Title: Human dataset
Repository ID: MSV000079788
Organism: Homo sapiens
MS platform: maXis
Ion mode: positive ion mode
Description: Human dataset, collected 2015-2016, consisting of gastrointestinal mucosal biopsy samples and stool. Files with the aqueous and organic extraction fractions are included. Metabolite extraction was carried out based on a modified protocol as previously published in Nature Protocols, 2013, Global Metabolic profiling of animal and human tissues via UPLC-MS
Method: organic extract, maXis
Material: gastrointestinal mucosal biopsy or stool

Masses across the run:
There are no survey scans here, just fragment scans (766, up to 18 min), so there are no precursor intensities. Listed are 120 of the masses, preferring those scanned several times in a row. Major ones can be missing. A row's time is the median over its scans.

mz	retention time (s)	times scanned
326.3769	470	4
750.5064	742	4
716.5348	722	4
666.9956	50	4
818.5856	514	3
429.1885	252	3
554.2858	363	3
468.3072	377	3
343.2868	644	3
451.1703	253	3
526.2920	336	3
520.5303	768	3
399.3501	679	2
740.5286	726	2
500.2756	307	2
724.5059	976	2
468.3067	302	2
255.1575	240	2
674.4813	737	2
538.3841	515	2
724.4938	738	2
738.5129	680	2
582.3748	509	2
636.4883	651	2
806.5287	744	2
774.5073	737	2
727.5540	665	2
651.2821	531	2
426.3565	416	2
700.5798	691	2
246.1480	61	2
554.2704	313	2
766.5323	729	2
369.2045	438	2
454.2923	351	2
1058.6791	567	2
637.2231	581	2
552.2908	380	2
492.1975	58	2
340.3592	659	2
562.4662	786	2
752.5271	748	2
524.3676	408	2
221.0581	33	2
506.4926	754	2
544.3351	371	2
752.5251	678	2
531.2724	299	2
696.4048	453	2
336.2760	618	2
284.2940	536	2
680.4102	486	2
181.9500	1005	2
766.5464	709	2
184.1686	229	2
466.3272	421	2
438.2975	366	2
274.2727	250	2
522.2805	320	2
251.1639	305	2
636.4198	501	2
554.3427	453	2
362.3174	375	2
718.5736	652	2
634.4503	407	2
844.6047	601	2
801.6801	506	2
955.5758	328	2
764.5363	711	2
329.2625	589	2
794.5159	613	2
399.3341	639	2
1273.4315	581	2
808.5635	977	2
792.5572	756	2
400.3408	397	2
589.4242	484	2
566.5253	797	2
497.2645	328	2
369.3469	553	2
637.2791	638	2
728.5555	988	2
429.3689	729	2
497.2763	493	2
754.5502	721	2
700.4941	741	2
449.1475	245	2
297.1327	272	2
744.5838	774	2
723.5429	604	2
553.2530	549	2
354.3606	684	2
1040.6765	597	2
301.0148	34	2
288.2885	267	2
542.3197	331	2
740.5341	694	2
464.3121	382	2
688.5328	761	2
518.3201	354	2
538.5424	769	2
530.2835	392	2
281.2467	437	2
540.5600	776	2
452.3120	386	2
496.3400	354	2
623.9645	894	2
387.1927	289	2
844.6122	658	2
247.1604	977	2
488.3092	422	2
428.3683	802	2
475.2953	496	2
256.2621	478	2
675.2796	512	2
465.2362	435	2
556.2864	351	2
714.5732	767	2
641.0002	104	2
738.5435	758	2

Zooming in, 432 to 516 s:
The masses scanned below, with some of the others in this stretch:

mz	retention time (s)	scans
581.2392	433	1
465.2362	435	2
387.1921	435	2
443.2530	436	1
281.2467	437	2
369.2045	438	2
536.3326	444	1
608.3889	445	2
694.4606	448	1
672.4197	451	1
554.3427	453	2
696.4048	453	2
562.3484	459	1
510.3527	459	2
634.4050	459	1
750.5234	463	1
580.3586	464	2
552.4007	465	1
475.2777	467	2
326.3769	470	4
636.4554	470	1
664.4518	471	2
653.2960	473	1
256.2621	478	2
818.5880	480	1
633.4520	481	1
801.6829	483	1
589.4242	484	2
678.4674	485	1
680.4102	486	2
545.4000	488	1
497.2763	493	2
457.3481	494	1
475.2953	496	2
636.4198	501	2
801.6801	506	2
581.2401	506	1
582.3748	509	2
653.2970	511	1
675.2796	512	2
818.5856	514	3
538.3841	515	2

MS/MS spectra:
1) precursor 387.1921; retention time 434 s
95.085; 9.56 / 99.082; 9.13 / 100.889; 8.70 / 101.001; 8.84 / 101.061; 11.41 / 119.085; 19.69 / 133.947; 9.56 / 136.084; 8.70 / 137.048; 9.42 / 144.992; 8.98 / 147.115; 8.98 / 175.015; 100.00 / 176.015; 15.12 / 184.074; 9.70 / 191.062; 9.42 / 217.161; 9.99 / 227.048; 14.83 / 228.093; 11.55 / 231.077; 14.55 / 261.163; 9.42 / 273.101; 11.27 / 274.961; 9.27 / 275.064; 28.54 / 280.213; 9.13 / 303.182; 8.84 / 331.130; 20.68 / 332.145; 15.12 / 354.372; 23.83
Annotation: Best ion formula, uncertain: C21H27N2O5+. This scan alone may not settle the call.

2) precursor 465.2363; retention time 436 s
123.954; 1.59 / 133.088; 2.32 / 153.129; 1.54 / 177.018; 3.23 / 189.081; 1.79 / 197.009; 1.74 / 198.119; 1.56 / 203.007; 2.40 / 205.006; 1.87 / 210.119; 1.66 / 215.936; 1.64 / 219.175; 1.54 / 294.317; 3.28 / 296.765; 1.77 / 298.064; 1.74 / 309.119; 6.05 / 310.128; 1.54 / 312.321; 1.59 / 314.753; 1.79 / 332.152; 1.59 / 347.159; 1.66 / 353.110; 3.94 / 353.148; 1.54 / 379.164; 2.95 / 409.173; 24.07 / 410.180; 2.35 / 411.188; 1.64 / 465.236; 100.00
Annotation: Best ion formula, uncertain: C25H34N2NaO5+. This ion alone may not settle the call.
Peak assignments:
- 177.018: C9H5O4+
- 219.175: C15H23O+
- 309.119: C16H18N2NaO3+
- 353.110: C17H18N2NaO5+
- 409.173: C21H26N2NaO5+ (C4H8 lost)
- 465.236: C25H34N2NaO5+ (precursor)

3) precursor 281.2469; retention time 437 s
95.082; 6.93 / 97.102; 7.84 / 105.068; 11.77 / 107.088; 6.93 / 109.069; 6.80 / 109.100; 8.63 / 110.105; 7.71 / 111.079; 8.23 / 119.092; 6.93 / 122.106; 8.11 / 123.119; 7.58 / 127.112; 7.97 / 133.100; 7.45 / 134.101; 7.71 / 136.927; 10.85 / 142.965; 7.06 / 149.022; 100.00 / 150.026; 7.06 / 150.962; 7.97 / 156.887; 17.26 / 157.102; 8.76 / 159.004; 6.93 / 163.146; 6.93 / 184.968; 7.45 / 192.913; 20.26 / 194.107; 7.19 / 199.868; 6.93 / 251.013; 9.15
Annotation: Best ion formula, uncertain: C18H33O2+. Some main peaks are unassigned, so the spectrum may be mixed.

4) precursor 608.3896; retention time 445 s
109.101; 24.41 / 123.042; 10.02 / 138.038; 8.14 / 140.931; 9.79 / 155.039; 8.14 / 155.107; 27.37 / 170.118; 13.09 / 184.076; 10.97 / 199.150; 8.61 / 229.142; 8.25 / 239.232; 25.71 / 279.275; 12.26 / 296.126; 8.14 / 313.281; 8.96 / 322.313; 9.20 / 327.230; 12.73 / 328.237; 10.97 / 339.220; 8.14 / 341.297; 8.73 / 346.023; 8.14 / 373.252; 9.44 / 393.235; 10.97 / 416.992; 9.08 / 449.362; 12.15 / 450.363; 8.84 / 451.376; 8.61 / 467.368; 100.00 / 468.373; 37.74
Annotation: Best ion formula, uncertain: C30H59NO9P+. Class: Glycerophospholipids.
Peak assignments:
- 109.101: C8H13+
- 138.038: C3H8NO5+
- 155.107: C9H15O2+
- 170.118: C9H16NO2+
- 229.142: C12H21O4+
- 373.252: C20H38O4P+
- 449.362: C28H49O4+
- 451.376: C28H51O4+
- 467.368: C28H51O5+

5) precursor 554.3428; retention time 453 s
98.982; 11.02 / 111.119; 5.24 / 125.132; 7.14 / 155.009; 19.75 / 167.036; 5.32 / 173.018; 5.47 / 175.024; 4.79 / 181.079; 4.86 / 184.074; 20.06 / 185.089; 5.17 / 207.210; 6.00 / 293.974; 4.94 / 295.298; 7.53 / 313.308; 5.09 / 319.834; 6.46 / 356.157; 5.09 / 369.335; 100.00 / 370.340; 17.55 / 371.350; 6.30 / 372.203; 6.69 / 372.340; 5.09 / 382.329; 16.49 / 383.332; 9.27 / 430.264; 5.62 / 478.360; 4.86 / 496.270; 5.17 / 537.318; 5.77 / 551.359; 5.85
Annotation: Probably LPS 20:0, C26H52NO9P, as [M+H]+.
Peak assignments:
- 125.132: C9H17+
- 155.009: C3H8O5P+
- 175.024: C6H7O6+
- 207.210: C15H27+
- 295.298: C20H39O+
- 313.308: C20H41O2+
- 369.335: C23H45O3+
- 371.350: C23H47O3+
- 382.329: C23H44NO3+
- 496.270: C22H43NO9P+ (C4H10 lost)
- 537.318: C26H50O9P+ (NH3 lost)

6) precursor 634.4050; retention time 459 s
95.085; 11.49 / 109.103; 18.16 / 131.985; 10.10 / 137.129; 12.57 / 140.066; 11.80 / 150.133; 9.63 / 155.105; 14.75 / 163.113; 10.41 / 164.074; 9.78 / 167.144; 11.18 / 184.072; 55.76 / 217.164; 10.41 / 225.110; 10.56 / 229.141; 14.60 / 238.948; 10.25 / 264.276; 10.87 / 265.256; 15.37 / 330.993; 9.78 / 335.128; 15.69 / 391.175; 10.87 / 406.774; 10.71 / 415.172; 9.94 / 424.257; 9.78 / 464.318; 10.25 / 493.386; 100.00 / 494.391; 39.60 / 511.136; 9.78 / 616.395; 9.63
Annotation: Best ion formula, uncertain: C32H61NO9P+. Class: Glycerophospholipids.
Peak assignments:
- 95.085: C7H11+
- 131.985: C3H3NO3P+
- 155.105: C9H15O2+
- 493.386: C30H53O5+
- 616.395: C32H59NO8P+ (H2O lost)

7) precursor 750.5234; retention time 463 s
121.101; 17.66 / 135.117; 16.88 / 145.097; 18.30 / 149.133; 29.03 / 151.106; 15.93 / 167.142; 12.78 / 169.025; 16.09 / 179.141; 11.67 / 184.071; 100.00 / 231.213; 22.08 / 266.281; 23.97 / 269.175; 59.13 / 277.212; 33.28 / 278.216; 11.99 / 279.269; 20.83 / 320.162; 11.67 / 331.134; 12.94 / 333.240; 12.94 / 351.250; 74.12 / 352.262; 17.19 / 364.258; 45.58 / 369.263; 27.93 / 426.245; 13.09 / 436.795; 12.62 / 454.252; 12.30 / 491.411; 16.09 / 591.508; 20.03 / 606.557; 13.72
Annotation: Fragments with one fitting formula: 151.106 C5H15N2O3+, 149.133 C11H17+, 135.117 C10H15+, 121.101 C9H13+.

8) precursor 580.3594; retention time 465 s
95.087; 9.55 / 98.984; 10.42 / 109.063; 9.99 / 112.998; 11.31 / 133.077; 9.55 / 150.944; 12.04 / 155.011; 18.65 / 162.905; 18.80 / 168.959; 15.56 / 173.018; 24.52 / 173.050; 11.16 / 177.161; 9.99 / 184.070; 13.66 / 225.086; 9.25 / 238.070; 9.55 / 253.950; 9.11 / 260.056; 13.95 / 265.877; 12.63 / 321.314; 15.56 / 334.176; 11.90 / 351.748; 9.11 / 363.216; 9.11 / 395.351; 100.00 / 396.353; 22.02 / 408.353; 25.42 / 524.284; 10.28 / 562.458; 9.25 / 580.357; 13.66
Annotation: A weak lead: LPS 22:1, C28H54NO9P, [M+H]+.
Peak assignments:
- 98.984: H4O4P+
- 238.070: C11H12NO5+
- 321.314: C22H41O+
- 334.176: C15H29NO5P+
- 395.351: C25H47O3+
- 580.357: C28H55NO9P+ (precursor)

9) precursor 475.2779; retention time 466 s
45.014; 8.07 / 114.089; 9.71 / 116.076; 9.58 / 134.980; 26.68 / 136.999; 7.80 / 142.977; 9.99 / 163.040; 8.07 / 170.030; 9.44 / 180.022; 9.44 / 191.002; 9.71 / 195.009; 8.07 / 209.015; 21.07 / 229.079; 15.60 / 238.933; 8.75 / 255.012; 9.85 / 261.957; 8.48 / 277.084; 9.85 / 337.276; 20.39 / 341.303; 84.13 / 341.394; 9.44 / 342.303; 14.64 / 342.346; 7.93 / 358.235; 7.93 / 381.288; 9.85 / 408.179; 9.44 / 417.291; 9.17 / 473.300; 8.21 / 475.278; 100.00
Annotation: [M+Na]+ of C22H45O7P; a weak lead is CCCCCCCCCCCCCCCCCC(=O)OCC(O)COP(=O)(O)OC or something close to it.

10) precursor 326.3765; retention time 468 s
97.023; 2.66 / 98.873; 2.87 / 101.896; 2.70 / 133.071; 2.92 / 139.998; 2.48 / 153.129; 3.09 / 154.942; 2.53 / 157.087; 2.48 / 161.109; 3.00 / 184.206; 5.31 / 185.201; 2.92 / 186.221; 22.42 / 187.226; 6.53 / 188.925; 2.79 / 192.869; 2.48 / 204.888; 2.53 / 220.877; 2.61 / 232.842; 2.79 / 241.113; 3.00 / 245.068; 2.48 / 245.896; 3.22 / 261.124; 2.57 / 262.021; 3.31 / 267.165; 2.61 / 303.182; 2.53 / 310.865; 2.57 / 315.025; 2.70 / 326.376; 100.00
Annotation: [M]+ of C22H48N; a weak lead is Didecyl-dimethylammonium, CCCCCCCCCC[N+](C)(C)CCCCCCCCCC or something close to it.

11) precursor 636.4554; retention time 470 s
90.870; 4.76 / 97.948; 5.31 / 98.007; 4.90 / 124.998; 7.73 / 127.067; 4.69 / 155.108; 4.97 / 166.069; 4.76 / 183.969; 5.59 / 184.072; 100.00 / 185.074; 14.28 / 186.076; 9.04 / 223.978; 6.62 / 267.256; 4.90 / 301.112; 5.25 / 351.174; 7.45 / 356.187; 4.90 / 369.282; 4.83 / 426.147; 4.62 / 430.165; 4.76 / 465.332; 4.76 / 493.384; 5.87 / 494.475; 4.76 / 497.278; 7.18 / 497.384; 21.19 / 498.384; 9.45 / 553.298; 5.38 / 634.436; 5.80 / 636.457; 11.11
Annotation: Level 3: PC 25:0 | C33H66NO8P | [M+H]+.
Peak assignments:
- 465.332: C24H50O6P+
- 493.384: C30H53O5+
- 636.457: C33H67NO8P+ (precursor)

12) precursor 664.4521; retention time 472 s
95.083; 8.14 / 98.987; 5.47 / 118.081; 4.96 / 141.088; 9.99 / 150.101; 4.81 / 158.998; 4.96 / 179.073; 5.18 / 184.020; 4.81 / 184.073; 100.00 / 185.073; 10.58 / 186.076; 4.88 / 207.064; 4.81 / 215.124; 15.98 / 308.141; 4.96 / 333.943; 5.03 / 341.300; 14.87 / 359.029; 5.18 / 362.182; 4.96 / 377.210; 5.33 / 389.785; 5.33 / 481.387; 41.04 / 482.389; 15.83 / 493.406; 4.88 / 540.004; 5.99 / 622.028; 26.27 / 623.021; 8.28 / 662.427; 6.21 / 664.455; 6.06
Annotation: A weak lead: PC 26:1;O, C34H66NO9P, [M+H]+.
Peak assignments:
- 207.064: C11H11O4+
- 377.210: C18H34O6P+
- 481.387: C29H53O5+
- 664.455: C34H67NO9P+ (precursor)

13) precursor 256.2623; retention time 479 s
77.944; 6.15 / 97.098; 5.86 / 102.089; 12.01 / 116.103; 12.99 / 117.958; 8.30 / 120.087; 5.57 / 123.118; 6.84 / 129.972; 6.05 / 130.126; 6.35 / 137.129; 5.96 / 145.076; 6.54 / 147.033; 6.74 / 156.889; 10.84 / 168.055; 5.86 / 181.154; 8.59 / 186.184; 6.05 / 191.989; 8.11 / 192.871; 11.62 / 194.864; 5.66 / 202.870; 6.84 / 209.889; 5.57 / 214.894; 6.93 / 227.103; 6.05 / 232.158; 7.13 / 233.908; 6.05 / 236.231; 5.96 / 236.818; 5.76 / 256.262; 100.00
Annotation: Best ion formula, uncertain: C16H34NO+.

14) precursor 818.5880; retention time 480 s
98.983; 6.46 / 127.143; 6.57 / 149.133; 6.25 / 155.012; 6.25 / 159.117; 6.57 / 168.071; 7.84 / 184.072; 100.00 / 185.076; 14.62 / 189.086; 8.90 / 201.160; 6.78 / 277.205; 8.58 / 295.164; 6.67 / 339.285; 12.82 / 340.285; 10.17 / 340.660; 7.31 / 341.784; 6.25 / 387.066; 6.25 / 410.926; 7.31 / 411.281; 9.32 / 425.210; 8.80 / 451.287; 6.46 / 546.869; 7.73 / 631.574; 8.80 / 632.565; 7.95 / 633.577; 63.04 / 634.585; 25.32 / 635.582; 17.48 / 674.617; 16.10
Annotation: Fragments are those of a phosphatidylserine. Mass fits PS 38:1, C44H84NO10P, as [M+H]+.
Peak assignments:
- 98.983: H4O4P+
- 149.133: C11H17+
- 159.117: C12H15+
- 295.164: C13H28O5P+
- 340.285: C20H38NO3+
- 631.574: C38H80O4P+
- 633.577: C41H77O4+
- 634.585: C37H81NO4P+

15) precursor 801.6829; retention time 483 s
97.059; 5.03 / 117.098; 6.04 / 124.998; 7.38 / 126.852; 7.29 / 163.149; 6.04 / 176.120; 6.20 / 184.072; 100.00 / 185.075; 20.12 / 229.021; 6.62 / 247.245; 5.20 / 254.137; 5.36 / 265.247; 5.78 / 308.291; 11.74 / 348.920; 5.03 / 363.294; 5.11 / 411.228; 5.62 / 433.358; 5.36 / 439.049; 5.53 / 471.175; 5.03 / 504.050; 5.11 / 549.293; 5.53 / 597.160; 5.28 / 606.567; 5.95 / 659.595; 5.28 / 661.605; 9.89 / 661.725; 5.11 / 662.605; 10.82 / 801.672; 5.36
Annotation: Level 3: SM 41:1;O2 | C46H93N2O6P | [M+H]+.
Peak assignments:
- 124.998: C4HN2O3+
- 163.149: C12H19+

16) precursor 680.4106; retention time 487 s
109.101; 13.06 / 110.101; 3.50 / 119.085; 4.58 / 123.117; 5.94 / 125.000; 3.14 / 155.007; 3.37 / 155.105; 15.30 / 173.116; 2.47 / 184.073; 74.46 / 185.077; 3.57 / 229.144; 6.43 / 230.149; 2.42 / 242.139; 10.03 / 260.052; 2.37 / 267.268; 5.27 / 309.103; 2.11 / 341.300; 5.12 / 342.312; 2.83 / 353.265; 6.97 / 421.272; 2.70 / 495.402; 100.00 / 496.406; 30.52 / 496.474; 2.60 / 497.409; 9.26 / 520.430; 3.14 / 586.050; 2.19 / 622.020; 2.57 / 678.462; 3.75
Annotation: A weak lead: PS 27:1;O, C33H62NO11P, [M+H]+.
Peak assignments:
- 109.101: C8H13+
- 119.085: C9H11+
- 123.117: C9H15+
- 229.144: C12H21O4+
- 242.139: C12H20NO4+
- 267.268: C18H35O+
- 353.265: C21H37O4+
- 495.402: C30H55O5+

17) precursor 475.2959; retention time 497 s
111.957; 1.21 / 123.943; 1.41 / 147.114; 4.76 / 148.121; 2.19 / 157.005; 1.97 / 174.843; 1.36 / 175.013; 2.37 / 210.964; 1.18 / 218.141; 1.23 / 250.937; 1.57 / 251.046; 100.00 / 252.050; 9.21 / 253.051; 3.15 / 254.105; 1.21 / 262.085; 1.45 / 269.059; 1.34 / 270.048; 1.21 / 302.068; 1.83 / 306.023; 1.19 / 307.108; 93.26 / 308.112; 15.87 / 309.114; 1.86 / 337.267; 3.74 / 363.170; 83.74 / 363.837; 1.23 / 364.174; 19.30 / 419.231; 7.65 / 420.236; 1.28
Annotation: Ion C28H44O4P+, likely [M+H]+ of C28H43O4P; structure open.
Peak assignments:
- 251.046: C12H12O4P+
- 307.108: C16H20O4P+
- 363.170: C20H28O4P+
- 419.231: C24H36O4P+ (C4H8 lost)

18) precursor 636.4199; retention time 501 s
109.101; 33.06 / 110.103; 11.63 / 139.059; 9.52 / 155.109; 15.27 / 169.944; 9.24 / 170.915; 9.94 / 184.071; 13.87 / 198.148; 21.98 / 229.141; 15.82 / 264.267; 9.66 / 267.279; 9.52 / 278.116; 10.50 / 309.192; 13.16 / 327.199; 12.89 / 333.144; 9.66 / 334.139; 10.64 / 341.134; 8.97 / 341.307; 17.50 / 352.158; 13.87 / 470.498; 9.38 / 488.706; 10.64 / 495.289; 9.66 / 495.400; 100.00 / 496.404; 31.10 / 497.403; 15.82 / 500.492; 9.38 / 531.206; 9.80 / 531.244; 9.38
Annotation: Best ion formula, uncertain: C32H63NO9P+.
Peak assignments:
- 109.101: C8H13+
- 139.059: C4H11O5+
- 198.148: C11H20NO2+
- 264.267: C18H34N+
- 333.144: C15H26O6P+
- 334.139: C14H25NO6P+
- 495.400: C30H55O5+

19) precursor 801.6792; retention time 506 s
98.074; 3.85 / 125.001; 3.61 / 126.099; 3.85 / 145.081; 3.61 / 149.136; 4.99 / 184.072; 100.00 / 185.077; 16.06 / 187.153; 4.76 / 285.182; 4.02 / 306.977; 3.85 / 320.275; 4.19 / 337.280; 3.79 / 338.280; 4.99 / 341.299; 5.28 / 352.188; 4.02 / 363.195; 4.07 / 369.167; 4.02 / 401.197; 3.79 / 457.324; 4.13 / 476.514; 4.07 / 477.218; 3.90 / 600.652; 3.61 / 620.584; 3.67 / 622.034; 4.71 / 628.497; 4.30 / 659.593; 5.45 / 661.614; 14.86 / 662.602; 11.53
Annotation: [M+H]+ of SM 41:1;O2, C46H93N2O6P (rule-based lipid annotation).
Peak assignments:
- 338.280: C17H41NO3P+
- 476.514: C33H66N+

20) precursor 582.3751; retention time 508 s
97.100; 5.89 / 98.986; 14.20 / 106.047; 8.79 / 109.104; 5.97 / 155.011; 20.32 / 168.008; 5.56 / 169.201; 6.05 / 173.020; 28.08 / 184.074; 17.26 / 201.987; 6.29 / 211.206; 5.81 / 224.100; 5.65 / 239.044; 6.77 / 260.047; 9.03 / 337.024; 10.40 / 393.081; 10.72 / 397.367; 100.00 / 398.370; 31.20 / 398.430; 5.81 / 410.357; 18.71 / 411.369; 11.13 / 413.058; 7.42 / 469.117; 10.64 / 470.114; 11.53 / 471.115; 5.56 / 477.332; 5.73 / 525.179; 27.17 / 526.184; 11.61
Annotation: Probably LPS 22:0, C28H56NO9P, as [M+H]+.
Peak assignments:
- 97.100: C7H13+
- 173.020: C3H10O6P+
- 211.206: C14H27O+
- 239.044: C11H12O4P+
- 397.367: C25H49O3+
- 477.332: C25H50O6P+

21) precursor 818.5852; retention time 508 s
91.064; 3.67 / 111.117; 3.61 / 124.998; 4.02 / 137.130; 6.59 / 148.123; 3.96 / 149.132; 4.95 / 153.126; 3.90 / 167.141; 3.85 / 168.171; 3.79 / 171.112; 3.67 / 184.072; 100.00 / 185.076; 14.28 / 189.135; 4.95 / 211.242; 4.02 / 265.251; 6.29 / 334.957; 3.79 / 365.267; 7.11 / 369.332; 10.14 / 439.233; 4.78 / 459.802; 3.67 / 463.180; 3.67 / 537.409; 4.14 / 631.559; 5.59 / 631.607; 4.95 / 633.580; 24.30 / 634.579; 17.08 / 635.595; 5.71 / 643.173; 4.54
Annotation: Ion C44H85NO10P+, likely [M+H]+ of C44H84NO10P; structure open. Class: Glycerophospholipids.
Peak assignments:
- 124.998: C2H6O4P+
- 149.132: C11H17+
- 211.242: C15H31+
- 265.251: C18H33O+
- 365.267: C22H37O4+
- 369.332: C23H45O3+
- 537.409: C32H58O4P+
- 633.580: C41H77O4+
- 635.595: C41H79O4+

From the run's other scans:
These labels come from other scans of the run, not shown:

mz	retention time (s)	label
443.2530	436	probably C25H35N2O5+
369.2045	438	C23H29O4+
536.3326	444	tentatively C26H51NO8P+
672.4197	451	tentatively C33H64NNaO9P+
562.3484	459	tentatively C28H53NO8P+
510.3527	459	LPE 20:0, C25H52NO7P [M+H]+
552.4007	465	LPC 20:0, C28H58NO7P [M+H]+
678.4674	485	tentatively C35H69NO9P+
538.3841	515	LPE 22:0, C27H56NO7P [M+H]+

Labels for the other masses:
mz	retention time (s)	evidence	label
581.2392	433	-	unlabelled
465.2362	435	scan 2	tentatively C25H34N2NaO5+
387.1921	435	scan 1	tentatively C21H27N2O5+
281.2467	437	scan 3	tentatively C18H33O2+ (the spectrum may be mixed)
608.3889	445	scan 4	tentatively C30H59NO9P+
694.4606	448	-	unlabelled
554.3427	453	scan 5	likely LPS 20:0, C26H52NO9P [M+H]+
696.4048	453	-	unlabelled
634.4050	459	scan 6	tentatively C32H61NO9P+
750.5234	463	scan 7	unlabelled
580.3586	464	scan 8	tentatively LPS 22:1, C28H54NO9P [M+H]+
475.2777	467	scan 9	tentatively CCCCCCCCCCCCCCCCCC(=O)OCC(O)COP(=O)(O)OC or an isomer, C22H45O7P [M+Na]+
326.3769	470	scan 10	tentatively Didecyl-dimethylammonium or an isomer, C22H48N [M]+, usually a lab contaminant
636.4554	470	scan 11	PC 25:0, C33H66NO8P [M+H]+
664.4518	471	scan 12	tentatively PC 26:1;O, C34H66NO9P [M+H]+
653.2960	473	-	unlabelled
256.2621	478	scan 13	tentatively C16H34NO+
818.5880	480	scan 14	PS 38:1, C44H84NO10P [M+H]+
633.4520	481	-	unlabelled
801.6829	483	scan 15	SM 41:1;O2, C46H93N2O6P [M+H]+
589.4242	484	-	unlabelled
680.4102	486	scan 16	tentatively PS 27:1;O, C33H62NO11P [M+H]+
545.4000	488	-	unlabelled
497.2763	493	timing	probably [M+Na]+ of the molecule that gives 475.2953 (C28H43O4P)
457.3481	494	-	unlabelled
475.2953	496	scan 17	probably C28H43O4P [M+H]+
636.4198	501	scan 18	tentatively C32H63NO9P+
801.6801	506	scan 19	SM 41:1;O2, C46H93N2O6P [M+H]+
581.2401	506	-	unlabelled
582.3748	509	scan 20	likely LPS 22:0, C28H56NO9P [M+H]+
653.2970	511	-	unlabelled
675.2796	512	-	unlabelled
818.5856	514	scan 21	probably C44H84NO10P [M+H]+

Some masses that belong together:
- At 496 s, 2 masses probably come from one molecule, C28H43O4P: 475.2953 [M+H]+ and 497.2763 [M+Na]+.